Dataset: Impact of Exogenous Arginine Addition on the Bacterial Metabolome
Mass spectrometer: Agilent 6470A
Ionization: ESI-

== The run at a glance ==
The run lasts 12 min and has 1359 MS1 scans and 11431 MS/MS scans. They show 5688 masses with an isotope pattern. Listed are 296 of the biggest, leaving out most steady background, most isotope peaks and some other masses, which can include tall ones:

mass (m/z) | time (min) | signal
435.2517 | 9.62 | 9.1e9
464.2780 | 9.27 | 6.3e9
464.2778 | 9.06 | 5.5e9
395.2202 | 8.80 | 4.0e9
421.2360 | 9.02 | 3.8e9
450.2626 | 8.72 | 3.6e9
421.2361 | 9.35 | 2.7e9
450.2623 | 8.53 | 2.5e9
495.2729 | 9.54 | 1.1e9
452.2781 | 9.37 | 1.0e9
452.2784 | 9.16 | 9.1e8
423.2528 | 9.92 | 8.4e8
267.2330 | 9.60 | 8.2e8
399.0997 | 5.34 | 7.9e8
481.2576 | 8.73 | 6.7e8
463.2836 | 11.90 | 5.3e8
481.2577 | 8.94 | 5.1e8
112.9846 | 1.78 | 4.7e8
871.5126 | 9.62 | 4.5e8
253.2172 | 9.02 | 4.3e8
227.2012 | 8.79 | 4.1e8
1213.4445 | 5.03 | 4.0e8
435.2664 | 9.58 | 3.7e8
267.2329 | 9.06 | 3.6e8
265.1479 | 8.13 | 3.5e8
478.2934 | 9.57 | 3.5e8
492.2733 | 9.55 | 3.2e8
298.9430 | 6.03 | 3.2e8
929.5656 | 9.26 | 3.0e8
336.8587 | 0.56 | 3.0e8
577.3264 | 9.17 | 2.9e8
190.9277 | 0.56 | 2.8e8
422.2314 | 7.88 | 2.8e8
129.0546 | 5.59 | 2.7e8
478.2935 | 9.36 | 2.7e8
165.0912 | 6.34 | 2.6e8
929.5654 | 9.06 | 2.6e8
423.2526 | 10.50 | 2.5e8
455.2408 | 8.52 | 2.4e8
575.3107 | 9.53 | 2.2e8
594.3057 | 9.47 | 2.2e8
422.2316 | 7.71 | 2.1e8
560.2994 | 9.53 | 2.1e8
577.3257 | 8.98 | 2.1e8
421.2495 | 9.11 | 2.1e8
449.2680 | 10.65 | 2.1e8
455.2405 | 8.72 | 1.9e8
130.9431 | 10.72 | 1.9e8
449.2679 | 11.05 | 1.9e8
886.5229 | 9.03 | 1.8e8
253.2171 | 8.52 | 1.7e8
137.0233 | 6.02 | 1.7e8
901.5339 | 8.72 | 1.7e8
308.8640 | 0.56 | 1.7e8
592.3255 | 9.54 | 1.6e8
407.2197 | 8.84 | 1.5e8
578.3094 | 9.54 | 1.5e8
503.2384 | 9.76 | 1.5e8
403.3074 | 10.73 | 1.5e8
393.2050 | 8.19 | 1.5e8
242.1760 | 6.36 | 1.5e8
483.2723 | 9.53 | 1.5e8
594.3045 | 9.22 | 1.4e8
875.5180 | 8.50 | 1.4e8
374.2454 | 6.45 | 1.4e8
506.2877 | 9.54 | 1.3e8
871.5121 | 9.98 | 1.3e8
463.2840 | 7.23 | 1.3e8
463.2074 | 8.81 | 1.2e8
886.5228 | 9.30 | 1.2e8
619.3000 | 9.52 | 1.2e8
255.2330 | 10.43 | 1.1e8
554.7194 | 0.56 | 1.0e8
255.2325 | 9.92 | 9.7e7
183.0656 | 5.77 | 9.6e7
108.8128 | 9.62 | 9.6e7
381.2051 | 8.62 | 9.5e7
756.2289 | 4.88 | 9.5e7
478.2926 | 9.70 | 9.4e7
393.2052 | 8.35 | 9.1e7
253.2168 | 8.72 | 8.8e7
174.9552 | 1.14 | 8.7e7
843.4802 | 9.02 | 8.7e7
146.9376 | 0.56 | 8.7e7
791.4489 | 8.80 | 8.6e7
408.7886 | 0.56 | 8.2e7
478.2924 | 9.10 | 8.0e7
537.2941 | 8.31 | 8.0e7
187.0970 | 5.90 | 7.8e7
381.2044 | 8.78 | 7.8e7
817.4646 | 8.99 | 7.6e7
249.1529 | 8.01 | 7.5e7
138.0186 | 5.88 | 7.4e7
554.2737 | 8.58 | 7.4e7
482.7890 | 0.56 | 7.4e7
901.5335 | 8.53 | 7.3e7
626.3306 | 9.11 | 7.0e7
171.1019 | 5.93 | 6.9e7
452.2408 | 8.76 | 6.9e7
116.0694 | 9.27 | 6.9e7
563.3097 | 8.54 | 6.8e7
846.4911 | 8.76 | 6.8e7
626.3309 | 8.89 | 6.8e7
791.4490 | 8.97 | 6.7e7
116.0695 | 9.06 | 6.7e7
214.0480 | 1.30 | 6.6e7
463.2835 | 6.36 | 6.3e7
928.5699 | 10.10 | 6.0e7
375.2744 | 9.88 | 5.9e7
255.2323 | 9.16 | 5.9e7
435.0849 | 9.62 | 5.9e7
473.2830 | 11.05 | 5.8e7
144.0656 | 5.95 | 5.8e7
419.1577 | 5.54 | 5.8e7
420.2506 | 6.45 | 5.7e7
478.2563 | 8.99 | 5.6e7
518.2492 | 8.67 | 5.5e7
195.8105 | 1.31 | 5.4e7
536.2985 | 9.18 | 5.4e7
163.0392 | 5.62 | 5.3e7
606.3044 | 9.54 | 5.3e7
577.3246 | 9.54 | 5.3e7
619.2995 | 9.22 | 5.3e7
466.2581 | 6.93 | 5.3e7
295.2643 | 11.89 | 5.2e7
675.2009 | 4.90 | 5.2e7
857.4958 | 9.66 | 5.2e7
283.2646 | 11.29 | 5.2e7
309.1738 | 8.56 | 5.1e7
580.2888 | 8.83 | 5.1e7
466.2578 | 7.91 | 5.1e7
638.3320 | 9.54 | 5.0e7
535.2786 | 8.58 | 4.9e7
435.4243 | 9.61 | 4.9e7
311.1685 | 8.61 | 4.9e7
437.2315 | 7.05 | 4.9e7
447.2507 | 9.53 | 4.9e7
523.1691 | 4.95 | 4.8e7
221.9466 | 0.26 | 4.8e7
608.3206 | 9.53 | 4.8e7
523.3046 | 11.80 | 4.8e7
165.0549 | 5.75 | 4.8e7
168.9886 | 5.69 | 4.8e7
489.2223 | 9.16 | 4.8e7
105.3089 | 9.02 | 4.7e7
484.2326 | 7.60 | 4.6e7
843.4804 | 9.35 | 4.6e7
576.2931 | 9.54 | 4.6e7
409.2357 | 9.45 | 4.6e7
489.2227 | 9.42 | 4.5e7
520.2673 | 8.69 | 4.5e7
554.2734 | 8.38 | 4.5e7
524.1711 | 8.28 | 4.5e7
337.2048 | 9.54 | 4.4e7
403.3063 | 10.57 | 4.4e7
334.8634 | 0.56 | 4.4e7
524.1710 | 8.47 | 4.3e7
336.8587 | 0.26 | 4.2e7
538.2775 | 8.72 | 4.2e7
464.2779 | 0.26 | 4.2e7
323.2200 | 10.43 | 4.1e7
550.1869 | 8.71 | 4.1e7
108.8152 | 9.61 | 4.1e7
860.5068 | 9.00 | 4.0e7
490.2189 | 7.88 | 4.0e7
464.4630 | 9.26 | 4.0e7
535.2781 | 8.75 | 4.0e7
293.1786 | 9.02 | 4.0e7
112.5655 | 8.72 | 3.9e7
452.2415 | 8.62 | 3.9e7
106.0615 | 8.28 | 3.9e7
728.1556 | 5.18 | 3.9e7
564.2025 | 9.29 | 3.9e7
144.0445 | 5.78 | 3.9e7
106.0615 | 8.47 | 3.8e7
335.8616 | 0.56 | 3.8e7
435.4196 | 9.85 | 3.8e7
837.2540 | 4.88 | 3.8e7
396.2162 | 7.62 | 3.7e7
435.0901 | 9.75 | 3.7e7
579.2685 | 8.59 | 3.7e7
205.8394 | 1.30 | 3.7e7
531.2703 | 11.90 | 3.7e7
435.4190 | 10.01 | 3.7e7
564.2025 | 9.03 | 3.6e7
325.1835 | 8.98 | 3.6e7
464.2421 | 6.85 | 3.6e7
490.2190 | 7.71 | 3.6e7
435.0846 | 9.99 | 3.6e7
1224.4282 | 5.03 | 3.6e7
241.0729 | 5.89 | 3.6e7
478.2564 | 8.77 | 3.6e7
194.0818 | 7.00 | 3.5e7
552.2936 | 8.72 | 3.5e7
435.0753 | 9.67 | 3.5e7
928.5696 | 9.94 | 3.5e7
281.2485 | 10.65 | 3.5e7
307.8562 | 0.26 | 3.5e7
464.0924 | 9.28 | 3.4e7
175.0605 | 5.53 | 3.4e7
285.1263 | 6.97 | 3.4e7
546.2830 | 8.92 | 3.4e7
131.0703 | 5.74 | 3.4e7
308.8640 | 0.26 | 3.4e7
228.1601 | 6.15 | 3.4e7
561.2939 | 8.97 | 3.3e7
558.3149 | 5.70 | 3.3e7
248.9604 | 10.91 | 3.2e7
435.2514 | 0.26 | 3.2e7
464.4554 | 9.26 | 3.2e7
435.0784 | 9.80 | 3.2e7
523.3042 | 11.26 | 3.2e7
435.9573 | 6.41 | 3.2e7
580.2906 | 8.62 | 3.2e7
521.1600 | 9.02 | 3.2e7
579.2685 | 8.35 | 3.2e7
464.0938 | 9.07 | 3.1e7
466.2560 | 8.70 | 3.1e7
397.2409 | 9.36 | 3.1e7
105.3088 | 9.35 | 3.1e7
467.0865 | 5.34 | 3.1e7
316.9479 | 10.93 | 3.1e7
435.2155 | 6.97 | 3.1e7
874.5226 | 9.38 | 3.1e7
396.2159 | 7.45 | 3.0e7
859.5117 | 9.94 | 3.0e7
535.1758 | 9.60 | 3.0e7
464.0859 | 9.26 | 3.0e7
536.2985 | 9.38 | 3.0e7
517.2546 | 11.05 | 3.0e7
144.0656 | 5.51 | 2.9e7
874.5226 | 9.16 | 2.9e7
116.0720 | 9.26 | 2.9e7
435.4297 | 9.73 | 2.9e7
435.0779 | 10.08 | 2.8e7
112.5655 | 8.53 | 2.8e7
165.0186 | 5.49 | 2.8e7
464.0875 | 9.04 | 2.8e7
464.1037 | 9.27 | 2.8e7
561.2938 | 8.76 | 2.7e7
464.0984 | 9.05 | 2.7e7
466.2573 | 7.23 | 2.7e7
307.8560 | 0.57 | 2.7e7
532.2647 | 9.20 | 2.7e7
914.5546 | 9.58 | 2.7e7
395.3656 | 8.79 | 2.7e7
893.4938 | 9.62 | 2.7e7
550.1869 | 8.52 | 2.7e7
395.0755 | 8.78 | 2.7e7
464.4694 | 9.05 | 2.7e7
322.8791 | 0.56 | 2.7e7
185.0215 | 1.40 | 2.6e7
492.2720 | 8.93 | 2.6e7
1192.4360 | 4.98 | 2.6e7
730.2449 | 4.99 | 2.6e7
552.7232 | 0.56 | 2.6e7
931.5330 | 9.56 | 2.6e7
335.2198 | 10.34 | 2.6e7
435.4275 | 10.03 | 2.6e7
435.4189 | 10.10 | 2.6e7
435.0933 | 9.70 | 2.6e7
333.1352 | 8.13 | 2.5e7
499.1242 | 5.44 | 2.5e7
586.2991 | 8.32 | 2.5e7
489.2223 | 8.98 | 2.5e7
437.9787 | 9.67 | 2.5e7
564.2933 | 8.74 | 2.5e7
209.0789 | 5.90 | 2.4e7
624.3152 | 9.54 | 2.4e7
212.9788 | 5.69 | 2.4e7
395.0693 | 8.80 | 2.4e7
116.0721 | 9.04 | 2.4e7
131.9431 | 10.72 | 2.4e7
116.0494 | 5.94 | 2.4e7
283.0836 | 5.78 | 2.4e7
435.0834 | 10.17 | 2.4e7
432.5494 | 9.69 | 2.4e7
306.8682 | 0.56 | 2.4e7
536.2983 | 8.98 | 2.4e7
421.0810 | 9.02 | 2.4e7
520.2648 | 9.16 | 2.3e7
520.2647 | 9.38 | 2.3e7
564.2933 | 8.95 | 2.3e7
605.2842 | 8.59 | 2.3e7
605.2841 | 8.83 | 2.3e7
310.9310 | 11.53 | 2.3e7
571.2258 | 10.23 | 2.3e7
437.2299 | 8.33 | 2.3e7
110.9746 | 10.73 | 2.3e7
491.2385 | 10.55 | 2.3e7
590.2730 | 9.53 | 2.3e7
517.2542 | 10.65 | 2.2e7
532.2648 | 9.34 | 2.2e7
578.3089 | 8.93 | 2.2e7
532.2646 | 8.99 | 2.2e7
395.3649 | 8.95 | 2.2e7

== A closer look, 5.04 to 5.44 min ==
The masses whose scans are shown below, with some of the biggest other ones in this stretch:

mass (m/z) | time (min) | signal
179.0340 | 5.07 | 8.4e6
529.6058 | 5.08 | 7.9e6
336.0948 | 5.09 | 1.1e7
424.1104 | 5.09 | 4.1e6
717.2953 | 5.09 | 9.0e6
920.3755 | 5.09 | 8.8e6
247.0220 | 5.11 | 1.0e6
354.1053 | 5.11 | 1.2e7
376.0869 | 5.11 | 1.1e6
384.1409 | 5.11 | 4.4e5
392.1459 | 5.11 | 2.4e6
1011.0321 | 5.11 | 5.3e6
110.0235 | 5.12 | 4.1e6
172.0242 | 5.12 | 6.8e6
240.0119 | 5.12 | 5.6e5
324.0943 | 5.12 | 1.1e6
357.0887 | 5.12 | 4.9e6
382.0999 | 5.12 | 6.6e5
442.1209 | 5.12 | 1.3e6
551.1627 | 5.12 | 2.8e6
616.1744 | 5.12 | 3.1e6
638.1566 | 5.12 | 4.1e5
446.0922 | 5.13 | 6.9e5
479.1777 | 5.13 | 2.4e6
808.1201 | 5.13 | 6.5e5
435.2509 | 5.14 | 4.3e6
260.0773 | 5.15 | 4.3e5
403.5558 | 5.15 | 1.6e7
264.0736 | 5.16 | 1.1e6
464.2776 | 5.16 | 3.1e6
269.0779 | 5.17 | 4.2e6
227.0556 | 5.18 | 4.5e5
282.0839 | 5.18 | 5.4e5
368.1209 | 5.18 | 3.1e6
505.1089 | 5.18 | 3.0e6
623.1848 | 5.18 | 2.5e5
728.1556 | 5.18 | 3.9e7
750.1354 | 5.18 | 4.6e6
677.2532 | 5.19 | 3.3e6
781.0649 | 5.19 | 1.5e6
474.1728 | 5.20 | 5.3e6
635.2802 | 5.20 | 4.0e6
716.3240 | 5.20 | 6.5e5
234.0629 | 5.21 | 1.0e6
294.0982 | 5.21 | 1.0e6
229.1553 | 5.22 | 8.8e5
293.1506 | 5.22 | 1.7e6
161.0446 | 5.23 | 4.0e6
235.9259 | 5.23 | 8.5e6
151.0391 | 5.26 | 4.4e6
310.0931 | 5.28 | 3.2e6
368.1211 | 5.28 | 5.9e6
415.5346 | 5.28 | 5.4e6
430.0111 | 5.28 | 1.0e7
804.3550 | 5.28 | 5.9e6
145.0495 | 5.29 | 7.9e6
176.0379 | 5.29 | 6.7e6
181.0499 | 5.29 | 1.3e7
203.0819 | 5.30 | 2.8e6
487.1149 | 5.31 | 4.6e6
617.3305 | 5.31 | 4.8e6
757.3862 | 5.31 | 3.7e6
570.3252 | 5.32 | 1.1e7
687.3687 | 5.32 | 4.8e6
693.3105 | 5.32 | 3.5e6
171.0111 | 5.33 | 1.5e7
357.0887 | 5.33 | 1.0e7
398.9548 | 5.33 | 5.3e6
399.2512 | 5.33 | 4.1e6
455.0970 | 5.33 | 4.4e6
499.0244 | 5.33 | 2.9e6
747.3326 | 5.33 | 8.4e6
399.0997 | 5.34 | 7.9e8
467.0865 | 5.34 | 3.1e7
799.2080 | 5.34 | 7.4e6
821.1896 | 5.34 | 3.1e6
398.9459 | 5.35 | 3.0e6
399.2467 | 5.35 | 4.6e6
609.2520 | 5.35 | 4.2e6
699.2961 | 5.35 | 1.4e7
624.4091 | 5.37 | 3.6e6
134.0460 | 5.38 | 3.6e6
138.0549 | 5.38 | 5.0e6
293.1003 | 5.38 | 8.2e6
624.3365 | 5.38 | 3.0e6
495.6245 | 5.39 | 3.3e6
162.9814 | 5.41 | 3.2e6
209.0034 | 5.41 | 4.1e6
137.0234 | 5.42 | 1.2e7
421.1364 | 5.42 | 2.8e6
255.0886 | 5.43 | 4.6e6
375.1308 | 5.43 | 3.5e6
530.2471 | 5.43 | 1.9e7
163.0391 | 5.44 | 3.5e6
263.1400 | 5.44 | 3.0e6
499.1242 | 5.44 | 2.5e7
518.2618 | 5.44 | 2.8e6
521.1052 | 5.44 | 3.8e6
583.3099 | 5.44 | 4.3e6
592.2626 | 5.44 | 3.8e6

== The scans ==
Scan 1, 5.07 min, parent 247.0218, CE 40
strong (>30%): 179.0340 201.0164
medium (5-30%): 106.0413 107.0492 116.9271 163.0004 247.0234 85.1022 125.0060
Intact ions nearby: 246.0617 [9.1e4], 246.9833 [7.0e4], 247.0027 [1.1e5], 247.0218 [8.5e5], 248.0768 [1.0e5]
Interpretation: Ion formula probably C10H8NaO6-. This ion alone may not settle the call.
Assigned peaks:
  106.0413 = C7H6O-•
  107.0492 = C7H7O-
  163.0004 = C6H4NaO4- loss of C4H4O2
  179.0340 = C9H7O4- loss of CHNaO2
  201.0164 = C9H6NaO4- loss of CH2O2
  247.0234 = C10H8NaO6- (precursor)

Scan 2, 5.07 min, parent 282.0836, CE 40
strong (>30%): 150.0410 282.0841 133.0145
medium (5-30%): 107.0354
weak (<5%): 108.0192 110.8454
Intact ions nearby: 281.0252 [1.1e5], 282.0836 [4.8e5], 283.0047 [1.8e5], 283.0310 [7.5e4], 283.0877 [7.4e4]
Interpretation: [M-H]- of C10H13N5O5; probably Guanosine, Nc1nc2c(ncn2C2OC(CO)C(O)C2O)c(=O)[nH]1 or a near isomer. Likely class: Purine nucleosides.
Ranked candidates for C10H13N5O5 [M-H]-:
  Guanosine, Nc1nc2c(ncn2C2OC(CO)C(O)C2O)c(=O)[nH]1 0.32
  Crotonoside, Nc1nc(O)nc2c1ncn2C1OC(CO)C(O)C1O 0.06
  other 0.62
Assigned peaks:
  107.0354 = C4H3N4-
  108.0192 = C4H2N3O-
  150.0410 = C5H4N5O-
  282.0841 = C10H12N5O5- (precursor)

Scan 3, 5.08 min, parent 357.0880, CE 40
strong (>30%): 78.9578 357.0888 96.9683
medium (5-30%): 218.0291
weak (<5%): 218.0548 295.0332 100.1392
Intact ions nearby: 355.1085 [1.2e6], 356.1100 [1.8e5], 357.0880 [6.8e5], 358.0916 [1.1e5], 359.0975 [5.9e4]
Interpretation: The ion is C11H22N2O7PS-.
Assigned peaks:
  78.9578 = O3P-
  96.9683 = H2O4P-
  357.0888 = C11H22N2O7PS- (precursor)

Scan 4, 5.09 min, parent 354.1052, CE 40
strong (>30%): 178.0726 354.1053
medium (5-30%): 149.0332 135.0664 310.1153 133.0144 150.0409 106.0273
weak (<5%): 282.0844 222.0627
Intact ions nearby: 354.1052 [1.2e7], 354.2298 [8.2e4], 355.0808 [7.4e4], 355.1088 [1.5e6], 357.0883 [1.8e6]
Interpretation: Ion C13H16N5O7-, likely [M-H]- of C13H17N5O7; structure open. Likely class: Purine nucleosides.
Ranked candidates for C13H17N5O7 [M-H]-:
  CC(Nc1nc(O)c2ncn(C3OC(CO)C(O)C3O)c2n1)C(=O)O 0.17
  CC(C(=O)O)C12N=CN(C3OC(CO)C(O)C3O)C1=NC(=N)NC2=O 0.03
  other 0.80
Assigned peaks:
  149.0332 = C5H3N5O-•
  150.0409 = C5H4N5O-
  178.0726 = C7H8N5O-
  310.1153 = C12H16N5O5- loss of CO2
  354.1053 = C13H16N5O7- (precursor)

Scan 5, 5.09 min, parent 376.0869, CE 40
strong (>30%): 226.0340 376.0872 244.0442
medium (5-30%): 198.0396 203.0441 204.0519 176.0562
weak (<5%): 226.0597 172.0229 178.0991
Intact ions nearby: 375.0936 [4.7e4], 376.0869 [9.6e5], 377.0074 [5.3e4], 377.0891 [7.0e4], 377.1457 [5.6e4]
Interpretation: Appears at about the same time as scan 4, and together they fit one molecule, C13H17N5O7, as [M-H]- there and [M+Na-2H]- here. So this ion is probably C13H15N5NaO7-.
Assigned peaks:
  203.0441 = C10H7N2O3-
  376.0872 = C13H15N5NaO7- (precursor)

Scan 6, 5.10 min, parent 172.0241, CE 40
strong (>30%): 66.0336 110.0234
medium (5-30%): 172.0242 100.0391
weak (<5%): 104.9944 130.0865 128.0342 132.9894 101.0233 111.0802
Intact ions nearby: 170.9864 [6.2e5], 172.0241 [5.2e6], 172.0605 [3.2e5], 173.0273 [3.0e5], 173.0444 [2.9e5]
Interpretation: Ion formula probably C6H6NO5-.
Assigned peaks:
  66.0336 = C4H4N-
  100.0391 = C4H6NO2- loss of C2O3
  110.0234 = C5H4NO2- loss of CH2O3
  172.0242 = C6H6NO5- (precursor)

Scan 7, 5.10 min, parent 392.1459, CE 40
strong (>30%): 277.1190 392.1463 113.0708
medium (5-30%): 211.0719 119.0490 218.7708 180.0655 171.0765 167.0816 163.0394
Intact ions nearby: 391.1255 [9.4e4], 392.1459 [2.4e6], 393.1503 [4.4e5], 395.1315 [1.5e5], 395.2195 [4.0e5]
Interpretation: Ion C18H22N3O7-, likely [M-H]- of C18H23N3O7; structure open.
Ranked candidates for C18H23N3O7 [M-H]-:
  Asp-Pro-Tyr, NC(CC(=O)O)C(=O)N1CCCC1C(=O)NC(Cc1ccc(O)cc1)C(=O)O 0.44
  other 0.56
Assigned peaks:
  113.0708 = C5H9N2O-
  119.0490 = C8H7O-
  163.0394 = C9H7O3-
  167.0816 = C8H11N2O2-
  171.0765 = C7H11N2O3-
  180.0655 = C9H10NO3-
  211.0719 = C9H11N2O4-
  277.1190 = C14H17N2O4-
  392.1463 = C18H22N3O7- (precursor)

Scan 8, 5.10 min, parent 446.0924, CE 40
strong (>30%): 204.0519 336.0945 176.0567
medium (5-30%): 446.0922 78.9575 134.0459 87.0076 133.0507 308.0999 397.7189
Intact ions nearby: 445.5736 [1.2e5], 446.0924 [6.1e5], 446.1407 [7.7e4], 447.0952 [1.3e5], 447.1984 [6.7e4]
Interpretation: No confident match or formula.

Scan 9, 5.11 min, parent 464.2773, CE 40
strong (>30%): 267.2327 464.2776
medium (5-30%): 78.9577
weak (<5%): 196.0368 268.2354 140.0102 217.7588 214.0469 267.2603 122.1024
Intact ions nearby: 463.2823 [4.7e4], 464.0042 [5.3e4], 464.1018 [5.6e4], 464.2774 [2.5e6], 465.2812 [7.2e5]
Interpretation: LPE 17:1, C22H44NO7P, [M-H]-; lysophosphatidylethanolamine by its class-specific fragments.
Assigned peaks:
  78.9577 = O3P-
  196.0368 = C5H11NO5P-
  267.2327 = C17H31O2-
  464.2776 = C22H43NO7P- (precursor)

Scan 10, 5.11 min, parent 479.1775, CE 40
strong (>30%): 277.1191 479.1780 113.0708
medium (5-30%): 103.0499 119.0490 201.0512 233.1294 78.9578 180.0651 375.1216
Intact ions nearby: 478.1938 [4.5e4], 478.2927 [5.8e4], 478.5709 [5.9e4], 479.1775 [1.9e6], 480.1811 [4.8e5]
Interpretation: Ion C21H27N4O9-, likely [M-H]- of C21H28N4O9; structure open.
Ranked candidates for C21H28N4O9 [M-H]-:
  NC(CO)C(=O)NC(CC(=O)O)C(=O)N1CCCC1C(=O)NC(Cc1ccc(O)cc1)C(=O)O (in silico) 0.17
  other 0.83
Assigned peaks:
  103.0499 = C3H7N2O2-
  113.0708 = C5H9N2O-
  119.0490 = C8H7O-
  180.0651 = C9H10NO3-
  201.0512 = C7H9N2O5-
  233.1294 = C13H17N2O2-
  277.1191 = C14H17N2O4-
  479.1780 = C21H27N4O9- (precursor)

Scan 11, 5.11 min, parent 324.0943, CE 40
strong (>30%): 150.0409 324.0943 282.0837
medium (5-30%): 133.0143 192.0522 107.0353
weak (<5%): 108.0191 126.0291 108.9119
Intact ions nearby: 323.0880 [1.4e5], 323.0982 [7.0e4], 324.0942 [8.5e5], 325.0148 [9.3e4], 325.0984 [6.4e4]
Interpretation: Ion C12H14N5O6-, likely [M-H]- of C12H15N5O6; structure open. Likely class: Purine nucleosides.
Ranked candidates for C12H15N5O6 [M-H]-:
  CC(=O)NC1=NC(=O)C2N=CN(C3OC(CO)C(O)C3O)C2=N1 0.24
  CC(=O)OCC1OC(n2cnc3c(=O)[nH]c(N)nc32)C(O)C1O 0.04
  other 0.72
Assigned peaks:
  108.0191 = C4H2N3O-
  150.0409 = C5H4N5O-
  192.0522 = C7H6N5O2-
  324.0943 = C12H14N5O6- (precursor)

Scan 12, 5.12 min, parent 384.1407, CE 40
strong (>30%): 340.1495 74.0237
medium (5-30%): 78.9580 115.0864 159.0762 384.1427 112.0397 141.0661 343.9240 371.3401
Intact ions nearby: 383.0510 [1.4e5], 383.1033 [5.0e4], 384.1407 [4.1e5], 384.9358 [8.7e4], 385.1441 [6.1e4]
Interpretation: Tentative formulas, best first: C16H22N3O8-, score 0.49. Losses from the precursor: CO2 to 340.1495.

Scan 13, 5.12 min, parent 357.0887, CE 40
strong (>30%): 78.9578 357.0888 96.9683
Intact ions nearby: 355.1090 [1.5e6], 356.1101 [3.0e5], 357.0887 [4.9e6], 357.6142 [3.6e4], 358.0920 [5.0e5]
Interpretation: The ion is C11H22N2O7PS-.
Assigned peaks:
  78.9578 = O3P-
  96.9683 = H2O4P-
  357.0888 = C11H22N2O7PS- (precursor)

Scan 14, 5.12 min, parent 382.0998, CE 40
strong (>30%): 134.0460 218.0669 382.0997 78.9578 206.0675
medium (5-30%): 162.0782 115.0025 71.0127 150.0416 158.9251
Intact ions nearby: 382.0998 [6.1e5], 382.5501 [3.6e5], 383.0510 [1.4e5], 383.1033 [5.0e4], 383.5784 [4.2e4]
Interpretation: The ion is C14H16N5O8-.
Assigned peaks:
  71.0127 = C3H3O2-
  115.0025 = C4H3O4-
  150.0416 = C5H4N5O-
  162.0782 = C7H8N5-
  206.0675 = C8H8N5O2-
  382.0997 = C14H16N5O8- (precursor)

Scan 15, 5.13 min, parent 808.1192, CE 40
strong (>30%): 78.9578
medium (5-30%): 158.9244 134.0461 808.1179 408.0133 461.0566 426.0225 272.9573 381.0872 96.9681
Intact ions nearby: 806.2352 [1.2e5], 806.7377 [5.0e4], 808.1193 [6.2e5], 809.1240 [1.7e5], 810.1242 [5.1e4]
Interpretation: Acetyl-CoA, CC(=O)SCCNC(=O)CCNC(=O)C(O)C(C)(C)COP(=O)(O)OP(=O)(O)OCC1OC(n2cnc3c(N)ncnc32)C(O)C1OP(=O)(O)O or a close isomer (C23H38N7O17P3S, [M-H]-). Likely class: Fatty Acyls.
Ranked candidates for C23H38N7O17P3S [M-H]-:
  Acetyl-CoA, CC(=O)SCCNC(=O)CCNC(=O)C(O)C(C)(C)COP(=O)(O)OP(=O)(O)OCC1OC(n2cnc3c(N)ncnc32)C(O)C1OP(=O)(O)O 0.28
  CC(C)(COP(=O)(O)OP(=O)(O)OCC1OC(n2cnc3c(N)ncnc32)C(O)C1OP(=O)(O)O)C(O)C(=O)NCCC(=O)NCCSCC=O 0.04
  CC(=O)SCCNC(=O)CCNC(=O)C(O)C(C)(C)COP(=O)(O)OP(=O)(O)OCC1OC(n2cnc3c(N)ncnc32)C(OP(=O)(O)O)C1O 0.03
  other 0.65
Assigned peaks:
  78.9578 = O3P-
  96.9681 = H2O4P-
  134.0461 = C5H4N5-
  808.1179 = C23H37N7O17P3S- (precursor)

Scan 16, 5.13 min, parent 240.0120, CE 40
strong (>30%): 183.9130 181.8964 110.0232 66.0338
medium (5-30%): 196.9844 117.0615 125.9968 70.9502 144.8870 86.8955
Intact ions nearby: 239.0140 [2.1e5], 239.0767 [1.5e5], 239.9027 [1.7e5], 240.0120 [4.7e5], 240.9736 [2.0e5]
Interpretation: Unknown.

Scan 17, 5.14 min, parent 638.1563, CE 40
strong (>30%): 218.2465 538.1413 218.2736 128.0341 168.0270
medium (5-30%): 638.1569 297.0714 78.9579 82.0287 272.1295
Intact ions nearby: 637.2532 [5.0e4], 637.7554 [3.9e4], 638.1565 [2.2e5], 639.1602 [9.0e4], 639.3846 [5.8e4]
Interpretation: Not annotated.

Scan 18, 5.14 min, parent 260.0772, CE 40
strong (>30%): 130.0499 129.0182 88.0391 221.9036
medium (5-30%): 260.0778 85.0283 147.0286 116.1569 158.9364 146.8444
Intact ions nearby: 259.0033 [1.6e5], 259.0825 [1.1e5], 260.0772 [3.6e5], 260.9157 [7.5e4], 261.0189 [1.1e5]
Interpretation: Ion formula probably C10H14NO7-.
Assigned peaks:
  85.0283 = C4H5O2-
  88.0391 = C3H6NO2-
  129.0182 = C5H5O4-
  130.0499 = C5H8NO3-
  147.0286 = C5H7O5-
  260.0778 = C10H14NO7- (precursor)

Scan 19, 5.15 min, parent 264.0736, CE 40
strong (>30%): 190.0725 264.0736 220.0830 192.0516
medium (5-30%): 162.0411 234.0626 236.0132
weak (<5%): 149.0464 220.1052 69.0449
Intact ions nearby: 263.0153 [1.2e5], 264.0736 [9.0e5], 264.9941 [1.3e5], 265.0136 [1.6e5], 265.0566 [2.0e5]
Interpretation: The ion is C10H10N5O4-. Likely class: Pteridines and derivatives.
Assigned peaks:
  69.0449 = C3H5N2-
  149.0464 = C6H5N4O-
  162.0411 = C6H4N5O-
  190.0725 = C8H8N5O- loss of C2H2O3
  192.0516 = C7H6N5O2- loss of C3H4O2
  220.0830 = C9H10N5O2- loss of CO2
  234.0626 = C9H8N5O3- loss of CH2O
  264.0736 = C10H10N5O4- (precursor)

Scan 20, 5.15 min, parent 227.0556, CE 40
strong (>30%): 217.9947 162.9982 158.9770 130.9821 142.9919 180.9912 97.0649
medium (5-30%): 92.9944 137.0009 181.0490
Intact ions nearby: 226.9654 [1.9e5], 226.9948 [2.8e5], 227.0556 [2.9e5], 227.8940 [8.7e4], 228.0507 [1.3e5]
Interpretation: The ion is C10H11O6-. This ion alone may not settle the call. Some main peaks are unassigned, so the spectrum may be mixed. The spectrum may be mixed.

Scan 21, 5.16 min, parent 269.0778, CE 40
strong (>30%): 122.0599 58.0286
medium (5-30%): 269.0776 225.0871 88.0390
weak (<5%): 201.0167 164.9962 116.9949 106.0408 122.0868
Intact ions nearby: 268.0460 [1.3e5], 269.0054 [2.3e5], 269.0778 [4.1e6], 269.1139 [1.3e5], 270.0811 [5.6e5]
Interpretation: Ion formula probably C11H13N2O6-.
Assigned peaks:
  58.0286 = C2H4NO-
  88.0390 = C3H6NO2-
  122.0599 = C7H8NO-
  225.0871 = C10H13N2O4- loss of CO2
  269.0776 = C11H13N2O6- (precursor)

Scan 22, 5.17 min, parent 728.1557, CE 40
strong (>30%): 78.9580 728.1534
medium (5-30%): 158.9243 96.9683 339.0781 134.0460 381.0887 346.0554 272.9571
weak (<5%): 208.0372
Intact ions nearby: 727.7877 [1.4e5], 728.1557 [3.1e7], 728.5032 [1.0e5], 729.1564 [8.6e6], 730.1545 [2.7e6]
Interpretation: Ion C23H36N7O14P2S-, likely [M-H]- of C23H37N7O14P2S; structure open. Likely class: Fatty Acyls.
Ranked candidates for C23H37N7O14P2S [M-H]-:
  3'-dephospho-acetyl-coenzyme A, CC(=O)SCCNC(=O)CCNC(=O)C(O)C(C)(C)COP(=O)(O)OP(=O)(O)OCC1OC(n2cnc3c(N)ncnc32)C(O)C1O 0.43
  other 0.57
Assigned peaks:
  78.9580 = O3P-
  96.9683 = H2O4P-
  728.1534 = C23H36N7O14P2S- (precursor)

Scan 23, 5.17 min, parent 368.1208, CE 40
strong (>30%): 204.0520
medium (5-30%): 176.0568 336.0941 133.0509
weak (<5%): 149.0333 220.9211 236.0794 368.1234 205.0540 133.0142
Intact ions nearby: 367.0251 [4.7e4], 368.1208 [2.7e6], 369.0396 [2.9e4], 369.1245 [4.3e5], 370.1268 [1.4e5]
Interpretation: Ion C14H18N5O7-, likely [M-H]- of C14H19N5O7; structure open.
Ranked candidates for C14H19N5O7 [M-H]-:
  N2-(1-Methoxycarbonylethyl)guanosine, COC(=O)C(C)Nc1nc2c(ncn2C2OC(CO)C(O)C2O)c(=O)[nH]1 0.46
  other 0.54
Assigned peaks:
  133.0509 = C6H5N4-
  176.0568 = C7H6N5O-
  204.0520 = C8H6N5O2-
  336.0941 = C13H14N5O6- loss of CH4O

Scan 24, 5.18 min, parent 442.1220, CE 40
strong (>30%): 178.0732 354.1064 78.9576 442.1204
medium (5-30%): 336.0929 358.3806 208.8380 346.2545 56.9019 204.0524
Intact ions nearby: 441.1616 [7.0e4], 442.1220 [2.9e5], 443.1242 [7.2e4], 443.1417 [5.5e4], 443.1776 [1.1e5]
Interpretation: Tentatively S-N6-succinyladenosine, O=C(O)CC(Nc1ncnc2c1ncn2C1OC(CO)C(O)C1O)C(=O)O (C14H17N5O8, [M+CH3COO]-). This ion alone may not settle the call.
Assigned peaks:
  178.0732 = C7H8N5O-
  354.1064 = C15H18N2O8-•
  442.1204 = C16H20N5O10- (precursor)

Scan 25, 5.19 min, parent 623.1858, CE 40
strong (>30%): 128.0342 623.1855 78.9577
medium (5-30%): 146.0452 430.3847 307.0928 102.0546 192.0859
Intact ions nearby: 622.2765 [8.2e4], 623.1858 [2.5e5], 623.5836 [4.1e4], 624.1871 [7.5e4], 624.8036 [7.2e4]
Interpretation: Tentatively Pteroic acid, Nc1nc(O)c2nc(CNc3ccc(C(=O)O)cc3)cnc2n1 or a related isomer (C14H12N6O3, [2M-H]-). This ion alone may not settle the call.
Assigned peaks:
  102.0546 = C4H8NO2-
  128.0342 = C5H6NO3-
  623.1855 = C28H23N12O6- (precursor)

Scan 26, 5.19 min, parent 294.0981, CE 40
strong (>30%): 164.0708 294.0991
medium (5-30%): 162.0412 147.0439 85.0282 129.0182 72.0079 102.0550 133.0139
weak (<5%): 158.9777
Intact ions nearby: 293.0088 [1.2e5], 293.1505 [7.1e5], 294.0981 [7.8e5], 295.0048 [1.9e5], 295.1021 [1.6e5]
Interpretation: Ion C14H16NO6-, likely [M-H]- of C14H17NO6; structure open.
Assigned peaks:
  72.0079 = C2H2NO2-
  85.0282 = C4H5O2-
  102.0550 = C4H8NO2-
  129.0182 = C5H5O4-
  133.0139 = C4H5O5-
  147.0439 = C9H7O2-
  164.0708 = C9H10NO2-
  294.0991 = C14H16NO6- (precursor)

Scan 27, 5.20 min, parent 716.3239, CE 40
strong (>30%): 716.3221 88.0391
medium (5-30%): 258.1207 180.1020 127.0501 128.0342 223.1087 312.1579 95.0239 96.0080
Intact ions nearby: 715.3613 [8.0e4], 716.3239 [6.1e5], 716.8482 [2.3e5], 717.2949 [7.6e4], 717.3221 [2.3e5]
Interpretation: Best formula C41H49ClFN3O5 as [M-H]-; not identified further.
Assigned peaks:
  88.0391 = C3H6NO2-
  95.0239 = C4H3N2O-
  96.0080 = C4H2NO2-
  127.0501 = C5H7N2O2-
  128.0342 = C5H6NO3-
  258.1207 = C8H21ClN3O4-
  716.3221 = C41H48ClFN3O5- (precursor)

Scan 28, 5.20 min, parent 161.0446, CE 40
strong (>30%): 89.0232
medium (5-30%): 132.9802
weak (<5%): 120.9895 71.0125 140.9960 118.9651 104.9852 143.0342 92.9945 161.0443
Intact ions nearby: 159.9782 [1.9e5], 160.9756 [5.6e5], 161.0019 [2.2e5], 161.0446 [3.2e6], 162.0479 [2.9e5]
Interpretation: The ion is C6H9O5-.
Assigned peaks:
  71.0125 = C3H3O2- loss of C3H6O3
  89.0232 = C3H5O3- loss of C3H4O2
  161.0443 = C6H9O5- (precursor)

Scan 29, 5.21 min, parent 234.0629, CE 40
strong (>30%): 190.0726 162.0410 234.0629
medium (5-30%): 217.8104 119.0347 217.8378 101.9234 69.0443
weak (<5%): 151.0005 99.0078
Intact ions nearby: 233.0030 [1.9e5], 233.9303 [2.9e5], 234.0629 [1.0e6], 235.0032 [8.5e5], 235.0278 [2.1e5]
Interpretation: Ion C9H8N5O3-, likely [M-H]- of C9H9N5O3; structure open.
Assigned peaks:
  119.0347 = C5H3N4-
  162.0410 = C6H4N5O- loss of C3H4O2
  190.0726 = C8H8N5O- loss of CO2
  234.0629 = C9H8N5O3- (precursor)

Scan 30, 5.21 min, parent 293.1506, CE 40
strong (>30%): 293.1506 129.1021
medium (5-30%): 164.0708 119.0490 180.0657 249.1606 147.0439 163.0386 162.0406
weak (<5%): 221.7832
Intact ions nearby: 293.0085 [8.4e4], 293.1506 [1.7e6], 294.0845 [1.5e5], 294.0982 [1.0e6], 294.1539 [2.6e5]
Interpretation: The ion is C15H21N2O4-. Likely class: Carboxylic acids and derivatives.
Assigned peaks:
  119.0490 = C8H7O-
  129.1021 = C6H13N2O-
  147.0439 = C9H7O2-
  163.0386 = C9H7O3-
  164.0708 = C9H10NO2-
  180.0657 = C9H10NO3-
  249.1606 = C14H21N2O2- loss of CO2
  293.1506 = C15H21N2O4- (precursor)

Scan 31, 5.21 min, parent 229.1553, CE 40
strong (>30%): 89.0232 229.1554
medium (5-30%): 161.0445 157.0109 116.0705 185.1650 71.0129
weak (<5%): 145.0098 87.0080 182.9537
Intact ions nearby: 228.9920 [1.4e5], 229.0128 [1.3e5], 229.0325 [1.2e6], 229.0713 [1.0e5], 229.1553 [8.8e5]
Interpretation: Ion formula probably C11H21N2O3-. The spectrum may be mixed.
Assigned peaks:
  71.0129 = C3H3O2-
  89.0232 = C3H5O3-
  116.0705 = C5H10NO2-
  185.1650 = C10H21N2O- loss of CO2
  229.1554 = C11H21N2O3- (precursor)

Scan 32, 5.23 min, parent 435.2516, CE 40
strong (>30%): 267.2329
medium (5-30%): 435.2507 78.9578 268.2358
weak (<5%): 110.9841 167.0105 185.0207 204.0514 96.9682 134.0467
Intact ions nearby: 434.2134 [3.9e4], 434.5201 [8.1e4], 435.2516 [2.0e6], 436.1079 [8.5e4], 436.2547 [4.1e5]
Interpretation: [M-H]- of LPA 18:1, C21H41O7P.
Assigned peaks:
  78.9578 = O3P-
  110.9841 = CH4O4P-
  267.2329 = C17H31O2-
  435.2507 = C21H40O7P- (precursor)

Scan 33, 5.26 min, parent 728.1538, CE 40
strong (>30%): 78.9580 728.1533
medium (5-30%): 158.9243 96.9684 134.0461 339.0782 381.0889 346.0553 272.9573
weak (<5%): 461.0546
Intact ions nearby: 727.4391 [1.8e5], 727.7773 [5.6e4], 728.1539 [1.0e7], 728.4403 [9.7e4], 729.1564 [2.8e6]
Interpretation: Ion C23H36N7O14P2S-, likely [M-H]- of C23H37N7O14P2S; structure open. Likely class: Fatty Acyls.
Ranked candidates for C23H37N7O14P2S [M-H]-:
  3'-dephospho-acetyl-coenzyme A, CC(=O)SCCNC(=O)CCNC(=O)C(O)C(C)(C)COP(=O)(O)OP(=O)(O)OCC1OC(n2cnc3c(N)ncnc32)C(O)C1O 0.43
  other 0.57
Assigned peaks:
  78.9580 = O3P-
  96.9684 = H2O4P-
  134.0461 = C5H4N5-
  728.1533 = C23H36N7O14P2S- (precursor)

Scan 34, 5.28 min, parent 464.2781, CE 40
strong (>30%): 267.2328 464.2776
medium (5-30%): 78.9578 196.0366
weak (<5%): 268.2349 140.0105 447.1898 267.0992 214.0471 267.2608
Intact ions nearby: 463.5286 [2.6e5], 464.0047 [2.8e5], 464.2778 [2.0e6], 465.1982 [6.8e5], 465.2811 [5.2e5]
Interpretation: [M-H]- of LPE 17:1, C22H44NO7P (rule-based lipid annotation).
Assigned peaks:
  78.9578 = O3P-
  196.0366 = C5H11NO5P-
  267.2328 = C17H31O2-
  464.2776 = C22H43NO7P- (precursor)

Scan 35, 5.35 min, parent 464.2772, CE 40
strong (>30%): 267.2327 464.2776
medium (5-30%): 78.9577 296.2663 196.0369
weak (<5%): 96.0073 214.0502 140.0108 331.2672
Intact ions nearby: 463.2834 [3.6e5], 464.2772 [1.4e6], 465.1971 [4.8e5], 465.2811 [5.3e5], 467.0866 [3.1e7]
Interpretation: Lipid: LPE 17:1 (C22H44NO7P, [M-H]-). Double-bond position and branching are not determined.
Assigned peaks:
  78.9577 = O3P-
  196.0369 = C5H11NO5P-
  267.2327 = C17H31O2-
  464.2776 = C22H43NO7P- (precursor)

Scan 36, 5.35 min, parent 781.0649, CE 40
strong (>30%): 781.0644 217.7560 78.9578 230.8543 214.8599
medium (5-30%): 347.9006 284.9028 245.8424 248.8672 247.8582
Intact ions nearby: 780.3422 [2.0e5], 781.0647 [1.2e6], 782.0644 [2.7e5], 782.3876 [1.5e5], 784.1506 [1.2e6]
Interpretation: Not annotated.

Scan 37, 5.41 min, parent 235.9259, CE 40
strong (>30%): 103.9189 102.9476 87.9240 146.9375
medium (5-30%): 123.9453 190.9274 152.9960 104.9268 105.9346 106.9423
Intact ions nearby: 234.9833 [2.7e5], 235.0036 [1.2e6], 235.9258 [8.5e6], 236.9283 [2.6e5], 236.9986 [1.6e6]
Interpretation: Reads as inorganic or metal-containing ion.

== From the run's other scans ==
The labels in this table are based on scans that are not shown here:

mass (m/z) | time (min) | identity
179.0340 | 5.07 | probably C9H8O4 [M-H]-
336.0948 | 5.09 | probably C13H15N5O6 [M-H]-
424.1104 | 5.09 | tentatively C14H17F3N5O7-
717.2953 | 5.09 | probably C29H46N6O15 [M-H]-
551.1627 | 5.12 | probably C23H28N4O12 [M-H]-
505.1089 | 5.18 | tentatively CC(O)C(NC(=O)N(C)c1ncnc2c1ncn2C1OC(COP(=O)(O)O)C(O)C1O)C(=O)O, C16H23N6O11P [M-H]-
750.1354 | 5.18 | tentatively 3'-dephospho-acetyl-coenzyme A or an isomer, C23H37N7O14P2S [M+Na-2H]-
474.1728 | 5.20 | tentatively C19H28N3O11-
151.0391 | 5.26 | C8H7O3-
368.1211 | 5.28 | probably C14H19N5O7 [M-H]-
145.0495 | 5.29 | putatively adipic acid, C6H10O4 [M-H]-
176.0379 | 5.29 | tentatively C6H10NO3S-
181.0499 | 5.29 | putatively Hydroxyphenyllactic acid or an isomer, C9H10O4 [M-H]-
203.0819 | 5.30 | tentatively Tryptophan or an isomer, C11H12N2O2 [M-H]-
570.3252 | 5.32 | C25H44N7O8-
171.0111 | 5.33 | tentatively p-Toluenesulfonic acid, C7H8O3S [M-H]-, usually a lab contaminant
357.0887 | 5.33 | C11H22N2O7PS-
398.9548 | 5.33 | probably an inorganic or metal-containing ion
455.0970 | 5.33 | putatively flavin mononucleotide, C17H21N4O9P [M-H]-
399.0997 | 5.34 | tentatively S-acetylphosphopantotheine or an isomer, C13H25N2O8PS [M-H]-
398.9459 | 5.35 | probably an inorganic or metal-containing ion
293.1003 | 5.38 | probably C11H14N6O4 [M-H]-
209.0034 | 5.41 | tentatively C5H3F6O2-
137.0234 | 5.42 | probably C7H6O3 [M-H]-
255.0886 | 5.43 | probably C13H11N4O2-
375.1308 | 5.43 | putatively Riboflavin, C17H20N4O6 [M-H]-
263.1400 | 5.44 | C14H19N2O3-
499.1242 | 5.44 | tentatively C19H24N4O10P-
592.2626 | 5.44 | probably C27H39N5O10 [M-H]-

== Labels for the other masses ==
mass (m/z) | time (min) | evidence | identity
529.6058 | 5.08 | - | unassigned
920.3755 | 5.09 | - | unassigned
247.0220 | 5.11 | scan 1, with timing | probably [M-H+HCOONa]- of the molecule that gives 179.0340 (C9H8O4)
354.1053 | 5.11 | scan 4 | probably C13H17N5O7 [M-H]-
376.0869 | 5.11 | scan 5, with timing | probably [M+Na-2H]- of the molecule that gives 354.1053 (C13H17N5O7)
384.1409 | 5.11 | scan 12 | unassigned
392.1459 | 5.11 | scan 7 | probably C18H23N3O7 [M-H]-
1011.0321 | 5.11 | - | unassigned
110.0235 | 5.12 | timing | probably an in-source fragment of the molecule that gives 172.0242 (tentatively C6H6NO5-)
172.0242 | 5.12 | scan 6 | tentatively C6H6NO5-
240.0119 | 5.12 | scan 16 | unassigned
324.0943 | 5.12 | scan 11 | probably C12H15N5O6 [M-H]-
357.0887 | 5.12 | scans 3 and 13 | C11H22N2O7PS-
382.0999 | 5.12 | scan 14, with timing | probably [M-H]- of the molecule that gives 442.1209 (tentatively S-N6-succinyladenosine)
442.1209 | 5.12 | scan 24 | tentatively S-N6-succinyladenosine, C14H17N5O8 [M+CH3COO]-
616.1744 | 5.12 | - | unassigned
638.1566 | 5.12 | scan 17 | unassigned
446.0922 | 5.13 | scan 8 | unassigned
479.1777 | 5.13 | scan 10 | probably C21H28N4O9 [M-H]-
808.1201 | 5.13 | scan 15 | Acetyl-CoA or an isomer, C23H38N7O17P3S [M-H]-
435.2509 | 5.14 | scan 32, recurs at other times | LPA 18:1, C21H41O7P [M-H]- (perhaps background, or a peak's tail)
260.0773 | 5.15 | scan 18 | tentatively C10H14NO7-
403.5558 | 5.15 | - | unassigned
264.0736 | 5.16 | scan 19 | C10H10N5O4-
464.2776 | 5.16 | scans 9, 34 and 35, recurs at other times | LPE 17:1, C22H44NO7P [M-H]- (perhaps background, or a peak's tail)
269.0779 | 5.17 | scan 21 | tentatively C11H13N2O6-
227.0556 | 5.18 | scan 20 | probably C10H11O6- (the spectrum may be mixed)
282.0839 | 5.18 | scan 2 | likely Guanosine or an isomer, C10H13N5O5 [M-H]-
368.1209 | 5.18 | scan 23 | probably C14H19N5O7 [M-H]-
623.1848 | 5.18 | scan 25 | tentatively Pteroic acid or an isomer, C14H12N6O3 [2M-H]-
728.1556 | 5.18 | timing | probably [M-H]- of the molecule that gives 750.1354 (tentatively 3'-dephospho-acetyl-coenzyme A or an isomer)
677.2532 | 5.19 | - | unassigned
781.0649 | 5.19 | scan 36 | unassigned
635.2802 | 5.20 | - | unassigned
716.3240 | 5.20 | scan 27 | probably C41H49ClFN3O5 [M-H]-
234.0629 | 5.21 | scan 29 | probably C9H9N5O3 [M-H]-
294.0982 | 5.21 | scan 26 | probably C14H17NO6 [M-H]-
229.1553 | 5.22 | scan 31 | tentatively C11H21N2O3- (the spectrum may be mixed)
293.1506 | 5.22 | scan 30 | C15H21N2O4-
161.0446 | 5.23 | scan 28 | C6H9O5-
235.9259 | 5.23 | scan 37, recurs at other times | probably an inorganic or metal-containing ion (perhaps background, or a peak's tail)
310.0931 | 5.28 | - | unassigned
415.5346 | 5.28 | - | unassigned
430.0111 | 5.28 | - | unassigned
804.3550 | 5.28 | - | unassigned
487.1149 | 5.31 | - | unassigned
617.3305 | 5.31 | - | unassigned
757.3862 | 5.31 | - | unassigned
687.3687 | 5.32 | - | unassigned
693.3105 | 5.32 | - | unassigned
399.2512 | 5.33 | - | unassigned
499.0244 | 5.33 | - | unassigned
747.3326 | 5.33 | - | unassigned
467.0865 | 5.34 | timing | probably [M-H+HCOONa]- of the molecule that gives 399.0997 (tentatively S-acetylphosphopantotheine or an isomer)
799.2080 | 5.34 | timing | probably [2M-H]- of the molecule that gives 399.0997 (tentatively S-acetylphosphopantotheine or an isomer)
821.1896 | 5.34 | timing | probably [2M+Na-2H]- of the molecule that gives 399.0997 (tentatively S-acetylphosphopantotheine or an isomer)
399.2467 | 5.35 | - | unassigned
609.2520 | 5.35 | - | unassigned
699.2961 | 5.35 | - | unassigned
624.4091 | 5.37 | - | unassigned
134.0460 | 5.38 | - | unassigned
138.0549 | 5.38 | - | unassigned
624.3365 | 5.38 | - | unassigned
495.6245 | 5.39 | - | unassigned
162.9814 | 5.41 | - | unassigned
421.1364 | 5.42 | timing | probably [M+HCOO]- of the molecule that gives 375.1308 (putatively Riboflavin)
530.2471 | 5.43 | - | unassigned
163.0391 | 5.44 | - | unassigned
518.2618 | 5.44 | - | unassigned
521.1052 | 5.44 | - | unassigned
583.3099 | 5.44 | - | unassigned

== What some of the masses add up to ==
- At 5.07 min, 2 masses probably come from one molecule, C9H8O4: 179.0340 [M-H]- and 247.0220 [M-H+HCOONa]-.
- At 5.11 min, 2 masses probably come from one molecule, C13H17N5O7: 354.1053 [M-H]- and 376.0869 [M+Na-2H]-.
- At 5.12 min, 2 masses probably come from one molecule, tentatively S-N6-succinyladenosine (C14H17N5O8): 442.1209 [M+CH3COO]- and 382.0999 [M-H]-.
- At 5.18 min, 2 masses probably come from one molecule, tentatively 3'-dephospho-acetyl-coenzyme A or an isomer (C23H37N7O14P2S): 750.1354 [M+Na-2H]- and 728.1556 [M-H]-.
- At 5.34 min, 4 masses probably come from one molecule, tentatively S-acetylphosphopantotheine or an isomer (C13H25N2O8PS): 399.0997 [M-H]-, 467.0865 [M-H+HCOONa]-, 799.2080 [2M-H]- and 821.1896 [2M+Na-2H]-.
- At 5.43 min, 2 masses probably come from one molecule, putatively Riboflavin (C17H20N4O6): 375.1308 [M-H]- and 421.1364 [M+HCOO]-.